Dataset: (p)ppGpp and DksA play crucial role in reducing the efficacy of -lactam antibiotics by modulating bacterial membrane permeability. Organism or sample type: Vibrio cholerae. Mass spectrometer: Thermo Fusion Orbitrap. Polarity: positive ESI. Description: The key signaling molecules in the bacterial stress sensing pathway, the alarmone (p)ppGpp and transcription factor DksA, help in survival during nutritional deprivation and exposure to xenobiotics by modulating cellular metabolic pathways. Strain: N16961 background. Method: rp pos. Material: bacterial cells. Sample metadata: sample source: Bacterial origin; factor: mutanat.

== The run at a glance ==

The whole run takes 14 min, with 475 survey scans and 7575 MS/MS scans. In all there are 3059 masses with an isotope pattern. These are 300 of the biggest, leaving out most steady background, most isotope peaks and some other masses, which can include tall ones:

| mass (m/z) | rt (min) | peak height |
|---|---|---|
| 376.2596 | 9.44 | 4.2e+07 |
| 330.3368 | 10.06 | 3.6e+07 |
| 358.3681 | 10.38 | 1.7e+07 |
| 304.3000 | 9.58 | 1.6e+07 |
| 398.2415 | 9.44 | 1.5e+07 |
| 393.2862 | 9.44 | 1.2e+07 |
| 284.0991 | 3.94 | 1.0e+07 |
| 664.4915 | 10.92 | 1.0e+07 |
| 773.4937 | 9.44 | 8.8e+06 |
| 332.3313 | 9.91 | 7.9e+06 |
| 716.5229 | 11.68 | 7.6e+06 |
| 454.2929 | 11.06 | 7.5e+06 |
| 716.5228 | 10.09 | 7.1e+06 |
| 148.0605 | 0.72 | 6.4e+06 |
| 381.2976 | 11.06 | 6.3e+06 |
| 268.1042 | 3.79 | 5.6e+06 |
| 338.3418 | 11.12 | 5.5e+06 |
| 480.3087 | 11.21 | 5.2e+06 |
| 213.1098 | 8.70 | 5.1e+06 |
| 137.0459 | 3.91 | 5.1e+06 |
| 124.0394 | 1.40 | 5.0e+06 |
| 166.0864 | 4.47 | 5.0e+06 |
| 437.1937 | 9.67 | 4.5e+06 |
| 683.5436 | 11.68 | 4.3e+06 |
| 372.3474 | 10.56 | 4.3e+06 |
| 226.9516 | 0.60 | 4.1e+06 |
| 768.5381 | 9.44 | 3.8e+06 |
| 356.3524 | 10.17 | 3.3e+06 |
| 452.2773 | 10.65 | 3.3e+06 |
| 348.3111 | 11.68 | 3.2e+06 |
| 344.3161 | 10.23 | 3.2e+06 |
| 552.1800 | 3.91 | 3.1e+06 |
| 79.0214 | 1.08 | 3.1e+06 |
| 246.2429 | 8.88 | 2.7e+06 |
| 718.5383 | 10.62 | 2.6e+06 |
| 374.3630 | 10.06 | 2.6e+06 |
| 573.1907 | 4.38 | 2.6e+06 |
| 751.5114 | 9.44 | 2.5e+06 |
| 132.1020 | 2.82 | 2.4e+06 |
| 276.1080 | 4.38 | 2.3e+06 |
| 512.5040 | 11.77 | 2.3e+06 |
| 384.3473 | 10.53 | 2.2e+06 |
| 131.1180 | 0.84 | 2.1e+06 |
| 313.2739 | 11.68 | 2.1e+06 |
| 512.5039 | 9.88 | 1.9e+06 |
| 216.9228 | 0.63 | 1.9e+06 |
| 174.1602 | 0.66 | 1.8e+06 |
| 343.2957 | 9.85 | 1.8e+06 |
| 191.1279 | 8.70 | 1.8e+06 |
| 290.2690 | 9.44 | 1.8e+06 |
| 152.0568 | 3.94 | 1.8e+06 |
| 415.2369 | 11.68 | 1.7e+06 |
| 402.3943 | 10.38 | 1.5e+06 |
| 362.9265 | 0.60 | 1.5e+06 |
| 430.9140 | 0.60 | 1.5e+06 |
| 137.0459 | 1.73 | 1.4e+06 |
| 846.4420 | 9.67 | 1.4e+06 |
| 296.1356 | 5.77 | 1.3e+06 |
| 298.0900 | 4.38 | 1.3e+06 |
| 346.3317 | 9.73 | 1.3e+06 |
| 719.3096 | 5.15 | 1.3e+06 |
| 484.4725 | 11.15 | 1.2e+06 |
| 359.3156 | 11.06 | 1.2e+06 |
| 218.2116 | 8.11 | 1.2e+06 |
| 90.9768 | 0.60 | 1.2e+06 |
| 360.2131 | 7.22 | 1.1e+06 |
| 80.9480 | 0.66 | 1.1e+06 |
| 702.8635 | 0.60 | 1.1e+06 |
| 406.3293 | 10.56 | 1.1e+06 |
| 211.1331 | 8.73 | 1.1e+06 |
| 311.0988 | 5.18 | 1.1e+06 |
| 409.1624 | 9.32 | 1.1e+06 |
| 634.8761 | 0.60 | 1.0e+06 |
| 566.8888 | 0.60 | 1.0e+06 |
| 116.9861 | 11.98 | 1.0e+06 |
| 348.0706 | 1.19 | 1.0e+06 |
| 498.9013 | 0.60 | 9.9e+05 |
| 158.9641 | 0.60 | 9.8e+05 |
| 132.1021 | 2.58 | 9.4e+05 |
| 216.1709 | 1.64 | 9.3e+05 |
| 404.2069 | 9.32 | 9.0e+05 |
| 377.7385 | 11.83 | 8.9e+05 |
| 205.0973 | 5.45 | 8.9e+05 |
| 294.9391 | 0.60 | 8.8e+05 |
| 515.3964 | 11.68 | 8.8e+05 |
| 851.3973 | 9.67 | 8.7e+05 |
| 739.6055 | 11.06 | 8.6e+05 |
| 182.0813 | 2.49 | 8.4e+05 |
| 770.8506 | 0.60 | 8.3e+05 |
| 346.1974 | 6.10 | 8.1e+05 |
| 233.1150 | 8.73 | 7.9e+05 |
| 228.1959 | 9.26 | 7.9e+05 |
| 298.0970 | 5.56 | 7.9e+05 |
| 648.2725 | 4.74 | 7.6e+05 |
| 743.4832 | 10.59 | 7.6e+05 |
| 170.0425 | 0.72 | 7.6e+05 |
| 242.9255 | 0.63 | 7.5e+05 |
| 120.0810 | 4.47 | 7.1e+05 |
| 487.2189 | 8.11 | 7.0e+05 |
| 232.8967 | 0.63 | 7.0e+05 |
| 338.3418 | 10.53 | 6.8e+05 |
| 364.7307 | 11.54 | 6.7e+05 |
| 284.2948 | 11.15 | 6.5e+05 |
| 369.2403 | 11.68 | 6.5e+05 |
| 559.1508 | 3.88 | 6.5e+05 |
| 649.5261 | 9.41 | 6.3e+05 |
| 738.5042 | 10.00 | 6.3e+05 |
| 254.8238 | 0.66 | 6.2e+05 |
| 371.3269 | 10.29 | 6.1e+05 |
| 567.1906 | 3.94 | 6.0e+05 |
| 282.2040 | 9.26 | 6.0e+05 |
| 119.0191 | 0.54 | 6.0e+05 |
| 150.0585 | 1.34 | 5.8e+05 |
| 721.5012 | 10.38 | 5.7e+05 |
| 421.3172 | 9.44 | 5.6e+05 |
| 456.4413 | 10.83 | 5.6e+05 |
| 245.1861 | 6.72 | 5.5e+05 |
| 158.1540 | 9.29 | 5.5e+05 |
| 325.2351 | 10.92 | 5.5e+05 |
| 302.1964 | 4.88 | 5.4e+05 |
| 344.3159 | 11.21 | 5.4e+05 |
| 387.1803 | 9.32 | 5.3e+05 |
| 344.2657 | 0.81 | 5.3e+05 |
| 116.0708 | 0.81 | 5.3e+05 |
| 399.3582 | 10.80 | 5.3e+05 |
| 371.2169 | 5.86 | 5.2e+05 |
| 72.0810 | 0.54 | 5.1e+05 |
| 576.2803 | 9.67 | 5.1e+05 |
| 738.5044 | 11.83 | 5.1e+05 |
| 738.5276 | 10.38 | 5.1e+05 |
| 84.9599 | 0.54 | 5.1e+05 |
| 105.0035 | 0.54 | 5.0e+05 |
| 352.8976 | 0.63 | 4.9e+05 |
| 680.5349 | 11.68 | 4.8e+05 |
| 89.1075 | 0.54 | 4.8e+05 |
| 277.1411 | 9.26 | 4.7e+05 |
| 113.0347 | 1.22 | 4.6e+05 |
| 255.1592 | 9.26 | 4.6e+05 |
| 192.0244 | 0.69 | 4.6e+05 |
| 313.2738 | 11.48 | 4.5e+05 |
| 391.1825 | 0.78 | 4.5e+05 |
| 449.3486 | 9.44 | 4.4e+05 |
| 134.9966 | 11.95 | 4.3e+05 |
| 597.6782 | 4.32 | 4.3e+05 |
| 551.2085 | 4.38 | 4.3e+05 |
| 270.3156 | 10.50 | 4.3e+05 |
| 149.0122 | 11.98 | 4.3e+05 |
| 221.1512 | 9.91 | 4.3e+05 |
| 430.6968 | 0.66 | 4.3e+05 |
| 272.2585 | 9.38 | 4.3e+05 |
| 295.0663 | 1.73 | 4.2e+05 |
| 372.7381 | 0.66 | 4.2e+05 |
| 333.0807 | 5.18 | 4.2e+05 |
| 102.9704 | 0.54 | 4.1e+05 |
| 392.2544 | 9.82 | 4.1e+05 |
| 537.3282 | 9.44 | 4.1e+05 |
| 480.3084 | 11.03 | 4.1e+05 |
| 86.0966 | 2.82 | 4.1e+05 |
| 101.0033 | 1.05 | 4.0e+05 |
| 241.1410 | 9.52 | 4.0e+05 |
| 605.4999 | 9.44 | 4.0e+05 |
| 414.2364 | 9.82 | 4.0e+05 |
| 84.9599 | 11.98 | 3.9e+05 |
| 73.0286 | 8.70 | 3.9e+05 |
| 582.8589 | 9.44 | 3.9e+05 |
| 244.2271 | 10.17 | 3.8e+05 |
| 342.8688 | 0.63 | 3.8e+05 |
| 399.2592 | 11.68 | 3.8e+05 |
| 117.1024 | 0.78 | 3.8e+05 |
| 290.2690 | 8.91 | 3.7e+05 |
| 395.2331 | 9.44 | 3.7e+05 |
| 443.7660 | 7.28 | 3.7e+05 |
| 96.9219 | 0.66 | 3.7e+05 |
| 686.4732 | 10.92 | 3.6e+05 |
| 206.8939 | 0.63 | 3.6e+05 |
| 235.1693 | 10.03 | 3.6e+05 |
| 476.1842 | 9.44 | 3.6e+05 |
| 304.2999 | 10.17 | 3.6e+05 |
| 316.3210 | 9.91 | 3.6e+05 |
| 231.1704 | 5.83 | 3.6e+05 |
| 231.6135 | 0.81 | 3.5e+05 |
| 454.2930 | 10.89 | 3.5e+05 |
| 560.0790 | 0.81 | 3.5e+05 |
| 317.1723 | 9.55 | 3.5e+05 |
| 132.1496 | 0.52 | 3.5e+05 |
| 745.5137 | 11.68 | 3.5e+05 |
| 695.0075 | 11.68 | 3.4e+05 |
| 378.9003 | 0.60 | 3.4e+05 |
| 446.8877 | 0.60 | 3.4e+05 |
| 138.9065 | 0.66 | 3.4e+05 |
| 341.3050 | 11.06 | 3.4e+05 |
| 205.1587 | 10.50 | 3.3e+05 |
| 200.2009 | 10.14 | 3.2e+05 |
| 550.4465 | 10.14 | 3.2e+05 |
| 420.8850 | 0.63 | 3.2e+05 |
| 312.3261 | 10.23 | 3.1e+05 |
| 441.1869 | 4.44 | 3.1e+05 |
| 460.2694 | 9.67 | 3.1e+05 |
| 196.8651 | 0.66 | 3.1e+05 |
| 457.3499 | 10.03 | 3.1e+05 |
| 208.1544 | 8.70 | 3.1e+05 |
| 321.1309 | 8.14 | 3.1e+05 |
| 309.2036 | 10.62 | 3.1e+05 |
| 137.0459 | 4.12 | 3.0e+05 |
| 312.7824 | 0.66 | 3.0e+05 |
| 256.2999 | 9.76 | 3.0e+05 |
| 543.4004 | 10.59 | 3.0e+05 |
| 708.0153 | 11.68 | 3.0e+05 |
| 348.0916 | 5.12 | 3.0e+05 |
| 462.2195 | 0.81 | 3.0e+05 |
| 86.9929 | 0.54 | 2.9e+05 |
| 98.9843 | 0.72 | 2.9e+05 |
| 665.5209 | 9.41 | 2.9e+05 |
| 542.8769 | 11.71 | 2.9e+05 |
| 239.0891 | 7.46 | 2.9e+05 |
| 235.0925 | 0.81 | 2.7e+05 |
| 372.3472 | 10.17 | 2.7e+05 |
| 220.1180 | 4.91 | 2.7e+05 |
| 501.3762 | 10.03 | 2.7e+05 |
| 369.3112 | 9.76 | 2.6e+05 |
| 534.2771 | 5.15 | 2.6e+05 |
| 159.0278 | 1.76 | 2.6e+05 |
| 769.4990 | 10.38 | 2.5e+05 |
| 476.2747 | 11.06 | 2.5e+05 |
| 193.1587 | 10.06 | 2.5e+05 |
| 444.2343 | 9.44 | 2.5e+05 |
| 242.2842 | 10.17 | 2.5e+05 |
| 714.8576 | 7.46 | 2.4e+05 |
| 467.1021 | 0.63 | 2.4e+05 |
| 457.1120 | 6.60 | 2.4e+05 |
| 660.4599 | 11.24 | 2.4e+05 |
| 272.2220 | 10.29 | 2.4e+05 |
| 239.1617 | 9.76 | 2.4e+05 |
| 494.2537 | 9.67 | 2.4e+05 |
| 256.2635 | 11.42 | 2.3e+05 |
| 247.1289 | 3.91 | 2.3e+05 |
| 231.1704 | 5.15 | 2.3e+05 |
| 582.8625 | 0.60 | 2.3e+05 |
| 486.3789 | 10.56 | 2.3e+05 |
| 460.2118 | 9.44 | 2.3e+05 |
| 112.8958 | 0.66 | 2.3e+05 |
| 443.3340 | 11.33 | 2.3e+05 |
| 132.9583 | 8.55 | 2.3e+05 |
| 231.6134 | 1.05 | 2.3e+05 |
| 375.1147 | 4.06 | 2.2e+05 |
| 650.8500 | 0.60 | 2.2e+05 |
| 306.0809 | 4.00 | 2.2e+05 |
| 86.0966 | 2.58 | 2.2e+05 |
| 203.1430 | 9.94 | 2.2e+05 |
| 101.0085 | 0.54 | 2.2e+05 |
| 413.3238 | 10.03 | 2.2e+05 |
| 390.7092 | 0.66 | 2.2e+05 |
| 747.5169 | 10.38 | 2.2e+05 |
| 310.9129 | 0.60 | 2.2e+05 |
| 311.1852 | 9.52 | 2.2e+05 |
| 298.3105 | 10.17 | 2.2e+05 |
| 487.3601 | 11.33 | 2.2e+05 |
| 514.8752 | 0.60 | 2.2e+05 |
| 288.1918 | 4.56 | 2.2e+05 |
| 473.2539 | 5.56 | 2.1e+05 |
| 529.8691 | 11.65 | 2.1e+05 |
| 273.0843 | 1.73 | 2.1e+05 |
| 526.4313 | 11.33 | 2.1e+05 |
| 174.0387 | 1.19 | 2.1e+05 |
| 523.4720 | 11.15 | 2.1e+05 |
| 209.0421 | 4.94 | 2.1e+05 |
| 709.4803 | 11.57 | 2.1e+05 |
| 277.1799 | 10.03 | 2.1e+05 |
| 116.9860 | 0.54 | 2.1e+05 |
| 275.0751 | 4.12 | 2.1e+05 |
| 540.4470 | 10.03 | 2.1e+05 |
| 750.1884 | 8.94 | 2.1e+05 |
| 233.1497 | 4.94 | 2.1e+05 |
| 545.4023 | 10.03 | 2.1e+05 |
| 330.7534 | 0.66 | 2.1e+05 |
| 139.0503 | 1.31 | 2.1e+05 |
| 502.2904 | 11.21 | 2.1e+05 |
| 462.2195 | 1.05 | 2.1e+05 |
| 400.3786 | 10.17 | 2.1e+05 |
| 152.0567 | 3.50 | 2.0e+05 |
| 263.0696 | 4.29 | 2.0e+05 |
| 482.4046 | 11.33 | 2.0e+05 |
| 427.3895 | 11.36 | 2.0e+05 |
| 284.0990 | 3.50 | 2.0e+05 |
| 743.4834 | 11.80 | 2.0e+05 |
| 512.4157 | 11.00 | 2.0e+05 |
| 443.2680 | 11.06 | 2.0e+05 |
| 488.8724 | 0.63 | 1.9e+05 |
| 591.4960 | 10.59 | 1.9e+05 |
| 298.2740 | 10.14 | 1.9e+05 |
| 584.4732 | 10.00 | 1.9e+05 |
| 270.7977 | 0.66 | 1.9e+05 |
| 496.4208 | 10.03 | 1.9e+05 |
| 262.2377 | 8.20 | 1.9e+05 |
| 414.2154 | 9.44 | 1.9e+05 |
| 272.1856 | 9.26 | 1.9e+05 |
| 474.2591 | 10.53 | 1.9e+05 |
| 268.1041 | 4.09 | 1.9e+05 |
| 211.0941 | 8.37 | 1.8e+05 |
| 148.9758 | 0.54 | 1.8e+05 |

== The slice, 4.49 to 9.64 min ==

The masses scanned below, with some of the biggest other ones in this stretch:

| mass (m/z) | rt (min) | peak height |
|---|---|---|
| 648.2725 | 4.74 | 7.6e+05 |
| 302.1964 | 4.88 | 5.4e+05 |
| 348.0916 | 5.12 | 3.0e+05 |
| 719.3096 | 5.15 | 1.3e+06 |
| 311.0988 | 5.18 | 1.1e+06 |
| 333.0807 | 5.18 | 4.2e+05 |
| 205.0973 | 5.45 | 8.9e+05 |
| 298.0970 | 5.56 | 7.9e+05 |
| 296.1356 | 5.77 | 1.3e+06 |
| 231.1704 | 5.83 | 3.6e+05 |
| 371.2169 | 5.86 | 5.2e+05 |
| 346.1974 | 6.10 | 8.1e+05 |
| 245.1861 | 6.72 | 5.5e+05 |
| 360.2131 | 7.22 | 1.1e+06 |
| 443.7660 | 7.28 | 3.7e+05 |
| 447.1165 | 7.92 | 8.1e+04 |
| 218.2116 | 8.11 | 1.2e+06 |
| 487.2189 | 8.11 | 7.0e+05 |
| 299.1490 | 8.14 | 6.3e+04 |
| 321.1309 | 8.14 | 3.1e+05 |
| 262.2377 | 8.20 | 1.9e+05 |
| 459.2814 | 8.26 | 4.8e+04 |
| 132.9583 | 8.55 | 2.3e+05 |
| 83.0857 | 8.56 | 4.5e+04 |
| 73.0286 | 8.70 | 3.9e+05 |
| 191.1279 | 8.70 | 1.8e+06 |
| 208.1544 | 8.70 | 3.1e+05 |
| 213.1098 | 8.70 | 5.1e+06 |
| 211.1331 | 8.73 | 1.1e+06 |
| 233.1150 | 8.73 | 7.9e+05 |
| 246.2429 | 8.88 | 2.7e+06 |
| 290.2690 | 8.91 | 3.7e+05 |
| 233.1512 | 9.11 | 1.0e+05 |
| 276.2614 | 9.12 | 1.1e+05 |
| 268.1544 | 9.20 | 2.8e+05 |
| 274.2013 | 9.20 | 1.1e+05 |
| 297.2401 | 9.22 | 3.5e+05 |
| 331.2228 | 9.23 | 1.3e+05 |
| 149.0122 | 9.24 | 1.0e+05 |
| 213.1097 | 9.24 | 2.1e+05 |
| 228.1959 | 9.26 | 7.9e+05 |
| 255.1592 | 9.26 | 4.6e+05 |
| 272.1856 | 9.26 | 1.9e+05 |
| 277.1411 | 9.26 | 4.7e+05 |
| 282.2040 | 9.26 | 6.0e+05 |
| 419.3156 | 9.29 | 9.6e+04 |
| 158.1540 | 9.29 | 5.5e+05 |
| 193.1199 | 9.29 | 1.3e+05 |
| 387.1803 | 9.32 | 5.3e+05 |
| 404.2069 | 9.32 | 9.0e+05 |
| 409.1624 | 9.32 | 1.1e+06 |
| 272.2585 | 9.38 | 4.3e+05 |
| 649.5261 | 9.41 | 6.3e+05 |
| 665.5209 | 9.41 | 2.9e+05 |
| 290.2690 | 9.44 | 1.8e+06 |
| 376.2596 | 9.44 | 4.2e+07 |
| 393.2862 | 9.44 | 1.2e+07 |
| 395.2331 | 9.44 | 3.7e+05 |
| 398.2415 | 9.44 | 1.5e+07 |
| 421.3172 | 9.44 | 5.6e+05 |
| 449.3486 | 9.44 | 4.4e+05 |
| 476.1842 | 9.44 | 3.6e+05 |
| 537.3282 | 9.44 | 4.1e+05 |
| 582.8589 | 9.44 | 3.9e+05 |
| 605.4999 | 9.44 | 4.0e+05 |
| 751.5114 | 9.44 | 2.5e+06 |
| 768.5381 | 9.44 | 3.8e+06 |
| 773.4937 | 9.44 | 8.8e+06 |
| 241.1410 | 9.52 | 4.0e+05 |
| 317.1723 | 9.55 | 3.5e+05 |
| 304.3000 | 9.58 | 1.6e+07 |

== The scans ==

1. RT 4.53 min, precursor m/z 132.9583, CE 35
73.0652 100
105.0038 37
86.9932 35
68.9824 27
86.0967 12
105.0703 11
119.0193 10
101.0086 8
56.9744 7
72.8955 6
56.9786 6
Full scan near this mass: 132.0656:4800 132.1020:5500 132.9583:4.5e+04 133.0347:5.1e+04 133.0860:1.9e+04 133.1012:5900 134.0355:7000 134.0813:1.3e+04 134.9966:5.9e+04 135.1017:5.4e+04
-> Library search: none. No confident formula. The spectrum may be mixed.

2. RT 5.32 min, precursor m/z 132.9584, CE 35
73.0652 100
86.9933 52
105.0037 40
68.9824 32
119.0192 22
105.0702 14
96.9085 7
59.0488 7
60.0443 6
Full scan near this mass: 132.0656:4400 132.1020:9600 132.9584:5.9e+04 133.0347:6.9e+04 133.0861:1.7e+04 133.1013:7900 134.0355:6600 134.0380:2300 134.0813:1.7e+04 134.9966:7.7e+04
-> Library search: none. No confident formula. The spectrum may be mixed.

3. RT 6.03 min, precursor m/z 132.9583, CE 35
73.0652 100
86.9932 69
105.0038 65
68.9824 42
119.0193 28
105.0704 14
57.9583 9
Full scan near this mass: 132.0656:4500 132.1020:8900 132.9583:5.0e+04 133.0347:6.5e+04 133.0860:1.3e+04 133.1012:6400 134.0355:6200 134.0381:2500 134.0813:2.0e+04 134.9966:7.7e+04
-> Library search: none. No confident formula. The spectrum may be mixed.

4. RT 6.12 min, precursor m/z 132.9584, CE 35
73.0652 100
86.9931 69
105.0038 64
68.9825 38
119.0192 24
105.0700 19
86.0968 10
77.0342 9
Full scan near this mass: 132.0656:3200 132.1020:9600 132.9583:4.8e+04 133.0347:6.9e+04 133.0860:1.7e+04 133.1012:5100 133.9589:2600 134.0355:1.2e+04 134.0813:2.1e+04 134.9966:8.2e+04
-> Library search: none. No confident formula. The spectrum may be mixed.

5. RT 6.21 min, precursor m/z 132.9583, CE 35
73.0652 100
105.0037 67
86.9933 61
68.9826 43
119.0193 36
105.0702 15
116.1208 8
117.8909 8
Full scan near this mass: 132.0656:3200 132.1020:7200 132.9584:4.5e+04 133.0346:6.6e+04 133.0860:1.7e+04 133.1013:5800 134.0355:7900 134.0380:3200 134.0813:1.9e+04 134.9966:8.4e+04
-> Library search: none. No confident formula. The spectrum may be mixed.

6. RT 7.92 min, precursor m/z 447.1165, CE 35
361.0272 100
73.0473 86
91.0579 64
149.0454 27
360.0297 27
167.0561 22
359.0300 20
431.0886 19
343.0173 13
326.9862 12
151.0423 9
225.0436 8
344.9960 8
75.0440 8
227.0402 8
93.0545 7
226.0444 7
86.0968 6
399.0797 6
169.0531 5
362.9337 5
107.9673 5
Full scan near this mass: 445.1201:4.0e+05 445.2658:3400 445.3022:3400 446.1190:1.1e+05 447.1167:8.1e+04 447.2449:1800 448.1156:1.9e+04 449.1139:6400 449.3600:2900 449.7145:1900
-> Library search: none. No confident formula. Fragments with one fitting formula: 149.0454 C5H9O5+, 93.0545 C3H9O3+, 86.0968 C5H12N+, 75.0440 C3H7O2+.

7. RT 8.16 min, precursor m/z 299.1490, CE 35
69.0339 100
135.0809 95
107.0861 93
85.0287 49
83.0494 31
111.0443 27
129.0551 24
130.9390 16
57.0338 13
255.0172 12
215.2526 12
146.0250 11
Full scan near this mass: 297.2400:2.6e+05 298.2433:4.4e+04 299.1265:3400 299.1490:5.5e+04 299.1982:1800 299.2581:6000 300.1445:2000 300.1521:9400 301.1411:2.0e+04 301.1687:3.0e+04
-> Ion C15H23O6+, likely [M+H]+ of C15H22O6; structure open. (p = 0.95).
Chance of each structure for C15H22O6 [M+H]+:
Cc1ccc(C2OCC(O)C(C(O)C(O)CO)O2)cc1C: 0.14
Cc1ccc(C2OC(CO)C(O)C(C(O)CO)O2)cc1C: 0.11
Cc1ccc(C2OCC(O)C(C(O)C(O)CO)O2)c(C)c1: 0.05
something else: 0.70
Peak formulas, by exact mass:
m/z 135.0809 C9H11O+
m/z 129.0551 C6H9O3+
m/z 111.0443 C6H7O2+
m/z 107.0861 C8H11+
m/z 85.0287 C4H5O2+
m/z 83.0494 C5H7O+
m/z 69.0339 C4H5O+
m/z 57.0338 C3H5O+

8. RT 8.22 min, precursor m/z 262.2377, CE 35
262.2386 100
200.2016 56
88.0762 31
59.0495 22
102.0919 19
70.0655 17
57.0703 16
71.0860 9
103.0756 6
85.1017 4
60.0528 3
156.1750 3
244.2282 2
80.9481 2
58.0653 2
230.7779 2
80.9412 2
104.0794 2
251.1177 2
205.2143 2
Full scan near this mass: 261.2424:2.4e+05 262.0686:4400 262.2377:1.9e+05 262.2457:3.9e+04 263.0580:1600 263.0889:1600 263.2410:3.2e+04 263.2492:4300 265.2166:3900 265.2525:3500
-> Tentatively 2-[2-(2-hydroxyethoxy)ethyl-octylamino]ethanol, CCCCCCCCN(CCO)CCOCCO (C14H31NO3, [M+H]+). (p = 0.68). Likely class: Organonitrogen compounds.
Chance of each structure for C14H31NO3 [M+H]+:
2-[2-(2-hydroxyethoxy)ethyl-octylamino]ethanol, CCCCCCCCN(CCO)CCOCCO: 0.68
something else: 0.32
Peak formulas, by exact mass:
m/z 262.2386 C14H32NO3+ precursor
m/z 244.2282 C14H30NO2+
m/z 200.2016 C12H26NO+
m/z 156.1750 C10H22N+
m/z 103.0756 C5H11O2+
m/z 102.0919 C5H12NO+
m/z 88.0762 C4H10NO+
m/z 85.1017 C6H13+
m/z 71.0860 C5H11+
m/z 70.0655 C4H8N+
m/z 59.0495 C3H7O+
m/z 58.0653 C3H8N+
m/z 57.0703 C4H9+

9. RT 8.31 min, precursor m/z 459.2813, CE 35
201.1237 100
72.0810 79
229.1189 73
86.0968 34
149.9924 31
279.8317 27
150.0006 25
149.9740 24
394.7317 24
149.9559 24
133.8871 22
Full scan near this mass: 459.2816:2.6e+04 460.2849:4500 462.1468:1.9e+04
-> Best ion formula, uncertain: C21H39N4O7+. (p = 0.65).
Peak formulas, by exact mass:
m/z 229.1189 C10H17N2O4+
m/z 201.1237 C9H17N2O3+
m/z 86.0968 C5H12N+
m/z 72.0810 C4H10N+

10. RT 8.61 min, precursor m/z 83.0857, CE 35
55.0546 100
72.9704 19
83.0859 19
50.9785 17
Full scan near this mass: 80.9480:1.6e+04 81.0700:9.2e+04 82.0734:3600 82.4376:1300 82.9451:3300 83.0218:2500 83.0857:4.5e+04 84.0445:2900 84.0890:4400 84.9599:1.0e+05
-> Composition C6H11+; not identified further. (p = 0.94).
Chance of each structure for C6H12O [M+H-H2O]+:
1-hexen-3-ol, C=CC(O)CCC: 0.15
Cyclohexanol, OC1CCCCC1: 0.08
1-Methylcyclopentanol, CC1(O)CCCC1: 0.04
3-Methyl-1-penten-3-ol, C=CC(C)(O)CC: 0.04
something else: 0.69
Peak formulas, by exact mass:
m/z 83.0859 C6H11+ precursor
m/z 55.0546 C4H7+

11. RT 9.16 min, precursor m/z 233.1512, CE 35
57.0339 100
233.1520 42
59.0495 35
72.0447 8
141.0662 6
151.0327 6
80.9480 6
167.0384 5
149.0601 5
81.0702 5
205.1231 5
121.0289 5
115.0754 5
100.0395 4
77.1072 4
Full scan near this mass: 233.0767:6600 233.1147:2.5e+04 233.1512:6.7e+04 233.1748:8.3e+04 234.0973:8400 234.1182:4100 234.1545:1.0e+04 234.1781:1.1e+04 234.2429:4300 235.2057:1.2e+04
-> Composition C13H22NaO2+; not identified further. Another ion of the same compound would help confirm this. (p = 0.97).
Peak formulas, by exact mass:
m/z 233.1520 C13H22NaO2+ precursor
m/z 115.0754 C6H11O2+
m/z 81.0702 C6H9+
m/z 59.0495 C3H7O+
m/z 57.0339 C3H5O+

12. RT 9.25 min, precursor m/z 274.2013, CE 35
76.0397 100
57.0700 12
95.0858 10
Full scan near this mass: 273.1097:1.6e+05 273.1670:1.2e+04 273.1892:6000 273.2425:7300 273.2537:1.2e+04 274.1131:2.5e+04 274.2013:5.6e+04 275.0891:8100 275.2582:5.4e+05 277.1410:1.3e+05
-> Composition C14H28NO4+; not identified further. (p = 0.99). Likely class: Carboxylic acids and derivatives.
Chance of each structure for C14H27NO4 [M+H]+:
CCCCCCCCCCC(O)C(=O)NCC(=O)O (in silico): 0.07
2-(12-hydroxydodecanoylamino)acetic acid, O=C(O)CNC(=O)CCCCCCCCCCCO: 0.06
2-(9-hydroxydodecanoylamino)acetic acid, CCCC(O)CCCCCCCC(=O)NCC(=O)O: 0.04
something else: 0.83
Peak formulas, by exact mass:
m/z 95.0858 C7H11+
m/z 76.0397 C2H6NO2+
m/z 57.0700 C4H9+

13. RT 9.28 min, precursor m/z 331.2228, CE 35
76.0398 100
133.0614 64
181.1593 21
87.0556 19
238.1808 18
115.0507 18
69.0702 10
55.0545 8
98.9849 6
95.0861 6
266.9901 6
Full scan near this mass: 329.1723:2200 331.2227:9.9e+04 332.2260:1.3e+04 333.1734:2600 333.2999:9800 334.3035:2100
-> Ion C16H31N2O5+, likely [M+H]+ of C16H30N2O5; structure open. (p = 0.97). Likely class: Carboxylic acids and derivatives.
Chance of each structure for C16H30N2O5 [M+H]+:
CCCCCCCCCC(O)CC(=O)NCC(=O)NCC(=O)O (in silico): 0.20
something else: 0.80
Peak formulas, by exact mass:
m/z 238.1808 C14H24NO2+
m/z 181.1593 C12H21O+
m/z 133.0614 C4H9N2O3+
m/z 115.0507 C4H7N2O2+
m/z 95.0861 C7H11+
m/z 87.0556 C3H7N2O+
m/z 76.0398 C2H6NO2+
m/z 69.0702 C5H9+
m/z 55.0545 C4H7+

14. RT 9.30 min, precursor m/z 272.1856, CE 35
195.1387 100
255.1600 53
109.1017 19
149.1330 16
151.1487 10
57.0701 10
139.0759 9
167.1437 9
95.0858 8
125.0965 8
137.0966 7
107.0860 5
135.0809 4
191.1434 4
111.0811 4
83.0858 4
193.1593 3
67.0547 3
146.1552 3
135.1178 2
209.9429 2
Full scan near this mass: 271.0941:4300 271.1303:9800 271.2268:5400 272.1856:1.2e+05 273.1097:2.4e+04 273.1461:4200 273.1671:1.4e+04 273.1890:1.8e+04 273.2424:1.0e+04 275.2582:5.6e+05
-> Composition C14H26NO4+; not identified further. (p = 1.00).
Peak formulas, by exact mass:
m/z 255.1600 C14H23O4+
m/z 195.1387 C12H19O2+
m/z 191.1434 C13H19O+
m/z 167.1437 C11H19O+
m/z 151.1487 C11H19+
m/z 149.1330 C11H17+
m/z 139.0759 C8H11O2+
m/z 137.0966 C9H13O+
m/z 135.0809 C9H11O+
m/z 125.0965 C8H13O+
m/z 111.0811 C7H11O+
m/z 109.1017 C8H13+
m/z 107.0860 C8H11+
m/z 95.0858 C7H11+
m/z 57.0701 C4H9+

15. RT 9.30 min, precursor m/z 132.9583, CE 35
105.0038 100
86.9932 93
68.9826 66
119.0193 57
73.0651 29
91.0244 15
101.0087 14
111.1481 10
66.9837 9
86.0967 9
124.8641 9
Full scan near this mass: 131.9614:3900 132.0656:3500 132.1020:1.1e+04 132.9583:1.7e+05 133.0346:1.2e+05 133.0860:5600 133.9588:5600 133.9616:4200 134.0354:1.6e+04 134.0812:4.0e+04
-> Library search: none. No confident formula.

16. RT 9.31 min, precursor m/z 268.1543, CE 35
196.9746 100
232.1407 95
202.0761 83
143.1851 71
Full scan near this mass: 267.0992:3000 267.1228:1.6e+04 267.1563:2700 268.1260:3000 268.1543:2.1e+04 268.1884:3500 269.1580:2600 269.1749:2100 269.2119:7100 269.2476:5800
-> Best ion formula, uncertain: C14H22NO4+. Much of the strong signal is not assigned to this ion.

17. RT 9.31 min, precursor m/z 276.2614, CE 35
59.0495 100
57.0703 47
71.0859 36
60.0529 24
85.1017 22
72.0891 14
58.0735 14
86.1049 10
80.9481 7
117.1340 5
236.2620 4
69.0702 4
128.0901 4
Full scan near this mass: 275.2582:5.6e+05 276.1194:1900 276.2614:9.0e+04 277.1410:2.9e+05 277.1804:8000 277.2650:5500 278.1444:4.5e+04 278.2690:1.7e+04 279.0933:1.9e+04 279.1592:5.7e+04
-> Ion C16H35O3+, likely [M+H]+ of C16H34O3; structure open. What was isolated is the M+1 isotope of that ion. (p = 0.92)

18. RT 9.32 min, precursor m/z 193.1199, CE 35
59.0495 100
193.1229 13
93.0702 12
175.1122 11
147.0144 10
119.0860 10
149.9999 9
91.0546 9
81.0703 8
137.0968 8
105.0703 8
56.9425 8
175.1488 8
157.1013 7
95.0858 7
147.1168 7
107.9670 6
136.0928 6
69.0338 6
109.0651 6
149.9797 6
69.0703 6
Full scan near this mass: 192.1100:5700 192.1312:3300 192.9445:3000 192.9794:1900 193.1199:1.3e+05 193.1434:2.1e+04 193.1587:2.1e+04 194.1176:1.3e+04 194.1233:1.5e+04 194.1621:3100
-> Composition C12H17O2+; not identified further. (p = 0.92).
Chance of each structure for C12H16O2 [M+H]+:
4-Methyl-2-(1-phenylethyl)-1,3-dioxolane, CC1COC(C(C)c2ccccc2)O1: 0.21
something else: 0.79
Peak formulas, by exact mass:
m/z 193.1229 C12H17O2+ precursor
m/z 175.1122 C12H15O+
m/z 157.1013 C12H13+
m/z 147.1168 C11H15+
m/z 137.0968 C9H13O+
m/z 119.0860 C9H11+
m/z 109.0651 C7H9O+
m/z 105.0703 C8H9+
m/z 95.0858 C7H11+
m/z 93.0702 C7H9+
m/z 91.0546 C7H7+
m/z 81.0703 C6H9+
m/z 69.0703 C5H9+
m/z 69.0338 C4H5O+
m/z 59.0495 C3H7O+

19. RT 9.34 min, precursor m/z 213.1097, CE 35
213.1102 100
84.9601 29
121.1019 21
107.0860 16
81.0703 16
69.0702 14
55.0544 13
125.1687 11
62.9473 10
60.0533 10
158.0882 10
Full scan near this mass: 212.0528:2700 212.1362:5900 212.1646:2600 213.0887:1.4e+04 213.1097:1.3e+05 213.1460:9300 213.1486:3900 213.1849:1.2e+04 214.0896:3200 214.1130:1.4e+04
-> Ion C9H18NaO4+, likely [M+Na]+ of C9H18O4; structure open. Another ion of the same compound would help confirm this. (p = 0.88).
Peak formulas, by exact mass:
m/z 213.1102 C9H18NaO4+ precursor
m/z 121.1019 C9H13+
m/z 107.0860 C8H11+
m/z 81.0703 C6H9+
m/z 69.0702 C5H9+
m/z 55.0544 C4H7+

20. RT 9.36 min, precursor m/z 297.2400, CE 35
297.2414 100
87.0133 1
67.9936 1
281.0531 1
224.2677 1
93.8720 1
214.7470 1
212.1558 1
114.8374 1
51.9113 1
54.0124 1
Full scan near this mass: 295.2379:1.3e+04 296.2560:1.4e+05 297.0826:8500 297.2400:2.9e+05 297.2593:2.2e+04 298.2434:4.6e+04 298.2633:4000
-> Composition C16H34NaO3+; not identified further. Another ion of the same compound would help confirm this.

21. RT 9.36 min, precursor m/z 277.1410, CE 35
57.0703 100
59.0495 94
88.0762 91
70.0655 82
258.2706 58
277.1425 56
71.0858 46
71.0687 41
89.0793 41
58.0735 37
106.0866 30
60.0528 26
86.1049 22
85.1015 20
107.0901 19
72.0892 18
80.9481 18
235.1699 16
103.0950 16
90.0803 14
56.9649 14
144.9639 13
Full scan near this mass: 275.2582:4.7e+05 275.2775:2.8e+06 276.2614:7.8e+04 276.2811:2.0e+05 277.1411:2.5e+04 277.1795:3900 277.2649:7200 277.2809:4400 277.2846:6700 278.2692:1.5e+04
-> Comes out with scan 14, and the two masses fit one molecule, C14H22O4, as [M+NH4]+ there and [M+Na]+ here. Going by this scan only: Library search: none. No confident formula. Fragments with one fitting formula: 106.0866 C4H12NO2+, 88.0762 C4H10NO+, 85.1015 C6H13+, 71.0858 C5H11+, 70.0655 C4H8N+, 59.0495 C3H7O+, 57.0703 C4H9+. Often a marker: 70.0655 (proline immonium); isomers are possible.

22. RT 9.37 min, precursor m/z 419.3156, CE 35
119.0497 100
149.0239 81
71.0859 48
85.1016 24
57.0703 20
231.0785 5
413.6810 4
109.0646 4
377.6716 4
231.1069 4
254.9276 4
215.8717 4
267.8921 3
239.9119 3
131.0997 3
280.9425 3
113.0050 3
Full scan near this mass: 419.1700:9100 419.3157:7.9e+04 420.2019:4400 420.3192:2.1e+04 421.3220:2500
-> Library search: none. Tentative formulas, best first: C26H43O4+, score 0.85. Top candidate: [M+H]+ of C26H42O4. Under C26H43O4+: fragment formulas: 149.0239 C8H5O3+, 119.0497 C8H7O+, 85.1016 C6H13+, 71.0859 C5H11+, 57.0703 C4H9+.

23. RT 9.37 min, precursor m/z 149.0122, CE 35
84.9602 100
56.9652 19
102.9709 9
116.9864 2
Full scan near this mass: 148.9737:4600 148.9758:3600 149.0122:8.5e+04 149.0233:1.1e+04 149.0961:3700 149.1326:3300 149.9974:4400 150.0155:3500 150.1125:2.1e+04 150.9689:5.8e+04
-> Likely calcium adduct ion: CaC3H9O4+. (p = 0.96)

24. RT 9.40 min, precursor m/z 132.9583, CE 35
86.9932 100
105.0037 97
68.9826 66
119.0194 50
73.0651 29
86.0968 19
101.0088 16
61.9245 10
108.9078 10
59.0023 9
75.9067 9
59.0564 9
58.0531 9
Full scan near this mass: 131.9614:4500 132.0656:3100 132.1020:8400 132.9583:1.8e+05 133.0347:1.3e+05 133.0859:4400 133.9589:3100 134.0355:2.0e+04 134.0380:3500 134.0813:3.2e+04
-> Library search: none. No confident formula.

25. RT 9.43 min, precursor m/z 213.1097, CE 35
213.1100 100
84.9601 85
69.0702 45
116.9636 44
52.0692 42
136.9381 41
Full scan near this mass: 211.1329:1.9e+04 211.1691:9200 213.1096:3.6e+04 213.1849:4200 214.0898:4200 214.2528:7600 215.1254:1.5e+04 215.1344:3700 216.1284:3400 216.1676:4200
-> Composition C9H18NaO4+; not identified further. Another ion of the same compound would help confirm this. Much of the strong signal is not assigned to this ion.

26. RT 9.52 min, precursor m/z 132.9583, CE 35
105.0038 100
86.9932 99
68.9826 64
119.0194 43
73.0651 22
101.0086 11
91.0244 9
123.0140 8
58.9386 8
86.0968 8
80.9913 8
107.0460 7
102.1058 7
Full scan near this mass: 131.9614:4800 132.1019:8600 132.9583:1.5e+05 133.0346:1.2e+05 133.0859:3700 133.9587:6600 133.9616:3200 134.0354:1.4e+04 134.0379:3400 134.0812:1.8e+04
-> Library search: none. No confident formula.

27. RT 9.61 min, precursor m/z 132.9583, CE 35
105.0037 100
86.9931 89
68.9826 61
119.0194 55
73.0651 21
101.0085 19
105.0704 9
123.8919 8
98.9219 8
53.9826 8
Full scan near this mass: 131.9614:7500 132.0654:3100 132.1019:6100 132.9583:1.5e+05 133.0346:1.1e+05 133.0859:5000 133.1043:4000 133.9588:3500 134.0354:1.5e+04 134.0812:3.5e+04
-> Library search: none. No confident formula.

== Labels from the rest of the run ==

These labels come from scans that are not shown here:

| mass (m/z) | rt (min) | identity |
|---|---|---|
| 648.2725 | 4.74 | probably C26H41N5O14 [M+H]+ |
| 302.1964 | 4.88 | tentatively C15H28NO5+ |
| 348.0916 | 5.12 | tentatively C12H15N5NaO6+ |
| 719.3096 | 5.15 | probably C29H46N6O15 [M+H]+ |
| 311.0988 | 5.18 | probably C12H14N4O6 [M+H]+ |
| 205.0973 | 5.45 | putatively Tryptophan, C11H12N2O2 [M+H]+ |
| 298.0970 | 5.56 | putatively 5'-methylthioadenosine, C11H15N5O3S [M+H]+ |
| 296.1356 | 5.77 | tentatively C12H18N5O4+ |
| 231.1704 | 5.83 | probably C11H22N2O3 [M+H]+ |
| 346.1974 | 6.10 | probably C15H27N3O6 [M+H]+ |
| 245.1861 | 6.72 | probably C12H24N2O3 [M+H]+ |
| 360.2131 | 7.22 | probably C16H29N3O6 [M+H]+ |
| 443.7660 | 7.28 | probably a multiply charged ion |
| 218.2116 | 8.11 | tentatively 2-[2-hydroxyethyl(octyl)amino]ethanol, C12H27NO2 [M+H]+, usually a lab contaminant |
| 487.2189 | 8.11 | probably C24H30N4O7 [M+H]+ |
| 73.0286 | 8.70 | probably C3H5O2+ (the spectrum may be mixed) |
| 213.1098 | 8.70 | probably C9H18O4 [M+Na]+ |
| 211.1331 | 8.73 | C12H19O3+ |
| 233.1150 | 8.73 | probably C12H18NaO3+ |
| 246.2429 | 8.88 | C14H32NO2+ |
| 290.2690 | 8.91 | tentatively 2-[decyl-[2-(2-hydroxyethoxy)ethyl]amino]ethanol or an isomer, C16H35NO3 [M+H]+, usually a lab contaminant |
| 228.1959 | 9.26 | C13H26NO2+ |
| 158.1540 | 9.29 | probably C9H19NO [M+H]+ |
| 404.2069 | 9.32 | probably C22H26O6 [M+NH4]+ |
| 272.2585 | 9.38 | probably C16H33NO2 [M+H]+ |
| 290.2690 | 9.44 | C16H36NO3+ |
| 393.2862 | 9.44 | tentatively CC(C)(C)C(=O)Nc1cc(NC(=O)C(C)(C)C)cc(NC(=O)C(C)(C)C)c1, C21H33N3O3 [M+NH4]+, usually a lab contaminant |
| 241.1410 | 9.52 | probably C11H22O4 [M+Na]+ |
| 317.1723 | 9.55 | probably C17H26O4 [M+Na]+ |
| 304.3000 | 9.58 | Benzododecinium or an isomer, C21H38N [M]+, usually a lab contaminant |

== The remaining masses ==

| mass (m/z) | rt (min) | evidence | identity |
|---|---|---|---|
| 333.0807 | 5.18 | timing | probably [M+Na]+ of the molecule that gives 311.0988 (C12H14N4O6) |
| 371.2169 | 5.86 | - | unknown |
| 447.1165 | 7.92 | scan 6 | unknown |
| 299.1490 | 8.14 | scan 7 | probably C15H22O6 [M+H]+ |
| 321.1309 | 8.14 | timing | probably [M+Na]+ of the molecule that gives 299.1490 (C15H22O6) |
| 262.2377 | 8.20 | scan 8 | tentatively 2-[2-(2-hydroxyethoxy)ethyl-octylamino]ethanol, C14H31NO3 [M+H]+, usually a lab contaminant |
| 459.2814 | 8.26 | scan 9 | tentatively C21H39N4O7+ |
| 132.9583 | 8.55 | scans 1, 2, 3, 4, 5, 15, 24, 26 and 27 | unknown |
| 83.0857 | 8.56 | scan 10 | C6H11+ |
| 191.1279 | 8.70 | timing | probably [M+H]+ of the molecule that gives 213.1098 (C9H18O4) |
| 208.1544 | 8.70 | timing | probably [M+NH4]+ of the molecule that gives 213.1098 (C9H18O4) |
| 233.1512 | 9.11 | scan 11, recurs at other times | probably C13H22NaO2+ (perhaps background, or a peak's tail) |
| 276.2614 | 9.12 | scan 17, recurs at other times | perhaps an isotope peak of C16H35O3+ (perhaps background, or a peak's tail) |
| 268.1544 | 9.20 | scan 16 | tentatively C14H22NO4+ (the spectrum may be mixed) |
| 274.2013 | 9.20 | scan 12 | C14H28NO4+ |
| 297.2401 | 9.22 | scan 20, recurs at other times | probably C16H34NaO3+ (perhaps background, or a peak's tail) |
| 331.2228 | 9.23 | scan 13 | probably C16H30N2O5 [M+H]+ |
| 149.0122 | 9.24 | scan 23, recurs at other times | probably a calcium adduct ion (perhaps background, or a peak's tail) |
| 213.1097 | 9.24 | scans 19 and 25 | probably C9H18O4 [M+Na]+ |
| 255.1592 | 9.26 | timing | probably [M+H]+ of the molecule that gives 272.1856 (C14H22O4) |
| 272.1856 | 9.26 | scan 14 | C14H26NO4+, which with 255.1592 and 277.1411 fits [M+NH4]+ of C14H22O4 |
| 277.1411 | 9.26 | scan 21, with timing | probably [M+Na]+ of the molecule that gives 272.1856 (C14H22O4) |
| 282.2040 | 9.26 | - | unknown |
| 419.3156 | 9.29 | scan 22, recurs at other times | unknown (perhaps background, or a peak's tail) |
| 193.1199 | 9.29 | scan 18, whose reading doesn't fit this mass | unknown |
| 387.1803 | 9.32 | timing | probably [M+H]+ of the molecule that gives 404.2069 (C22H26O6) |
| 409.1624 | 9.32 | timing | probably [M+Na]+ of the molecule that gives 404.2069 (C22H26O6) |
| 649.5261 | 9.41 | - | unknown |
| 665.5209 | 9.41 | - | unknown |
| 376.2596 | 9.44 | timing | probably [M+H]+ of the molecule that gives 393.2862 (C21H33N3O3), usually a lab contaminant |
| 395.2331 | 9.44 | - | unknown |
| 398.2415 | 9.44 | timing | probably [M+Na]+ of the molecule that gives 393.2862 (C21H33N3O3), usually a lab contaminant |
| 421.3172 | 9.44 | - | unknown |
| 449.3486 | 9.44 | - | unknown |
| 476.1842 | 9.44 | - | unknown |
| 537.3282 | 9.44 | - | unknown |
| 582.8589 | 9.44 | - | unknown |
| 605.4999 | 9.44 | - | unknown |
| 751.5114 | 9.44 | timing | probably [2M+H]+ of the molecule that gives 393.2862 (C21H33N3O3), usually a lab contaminant |
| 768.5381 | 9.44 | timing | probably [2M+NH4]+ of the molecule that gives 393.2862 (C21H33N3O3), usually a lab contaminant |
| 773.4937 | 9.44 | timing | probably [2M+Na]+ of the molecule that gives 393.2862 (C21H33N3O3), usually a lab contaminant |

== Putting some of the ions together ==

- At 5.18 min, 2 masses probably come from one molecule, C12H14N4O6: 311.0988 [M+H]+ and 333.0807 [M+Na]+.
- At 8.14 min, 2 masses probably come from one molecule, C15H22O6: 299.1490 [M+H]+ and 321.1309 [M+Na]+.
- At 8.70 min, 3 masses probably come from one molecule, C9H18O4: 213.1098 [M+Na]+, 191.1279 [M+H]+ and 208.1544 [M+NH4]+.
- At 9.26 min, 3 masses probably come from one molecule, C14H22O4: 272.1856 [M+NH4]+, 255.1592 [M+H]+ and 277.1411 [M+Na]+.
- At 9.32 min, 3 masses probably come from one molecule, C22H26O6: 404.2069 [M+NH4]+, 387.1803 [M+H]+ and 409.1624 [M+Na]+.
- At 9.44 min, 6 masses probably come from one molecule, tentatively CC(C)(C)C(=O)Nc1cc(NC(=O)C(C)(C)C)cc(NC(=O)C(C)(C)C)c1 (C21H33N3O3), usually a lab contaminant: 393.2862 [M+NH4]+, 376.2596 [M+H]+, 398.2415 [M+Na]+, 751.5114 [2M+H]+, 773.4937 [2M+Na]+ and 768.5381 [2M+NH4]+.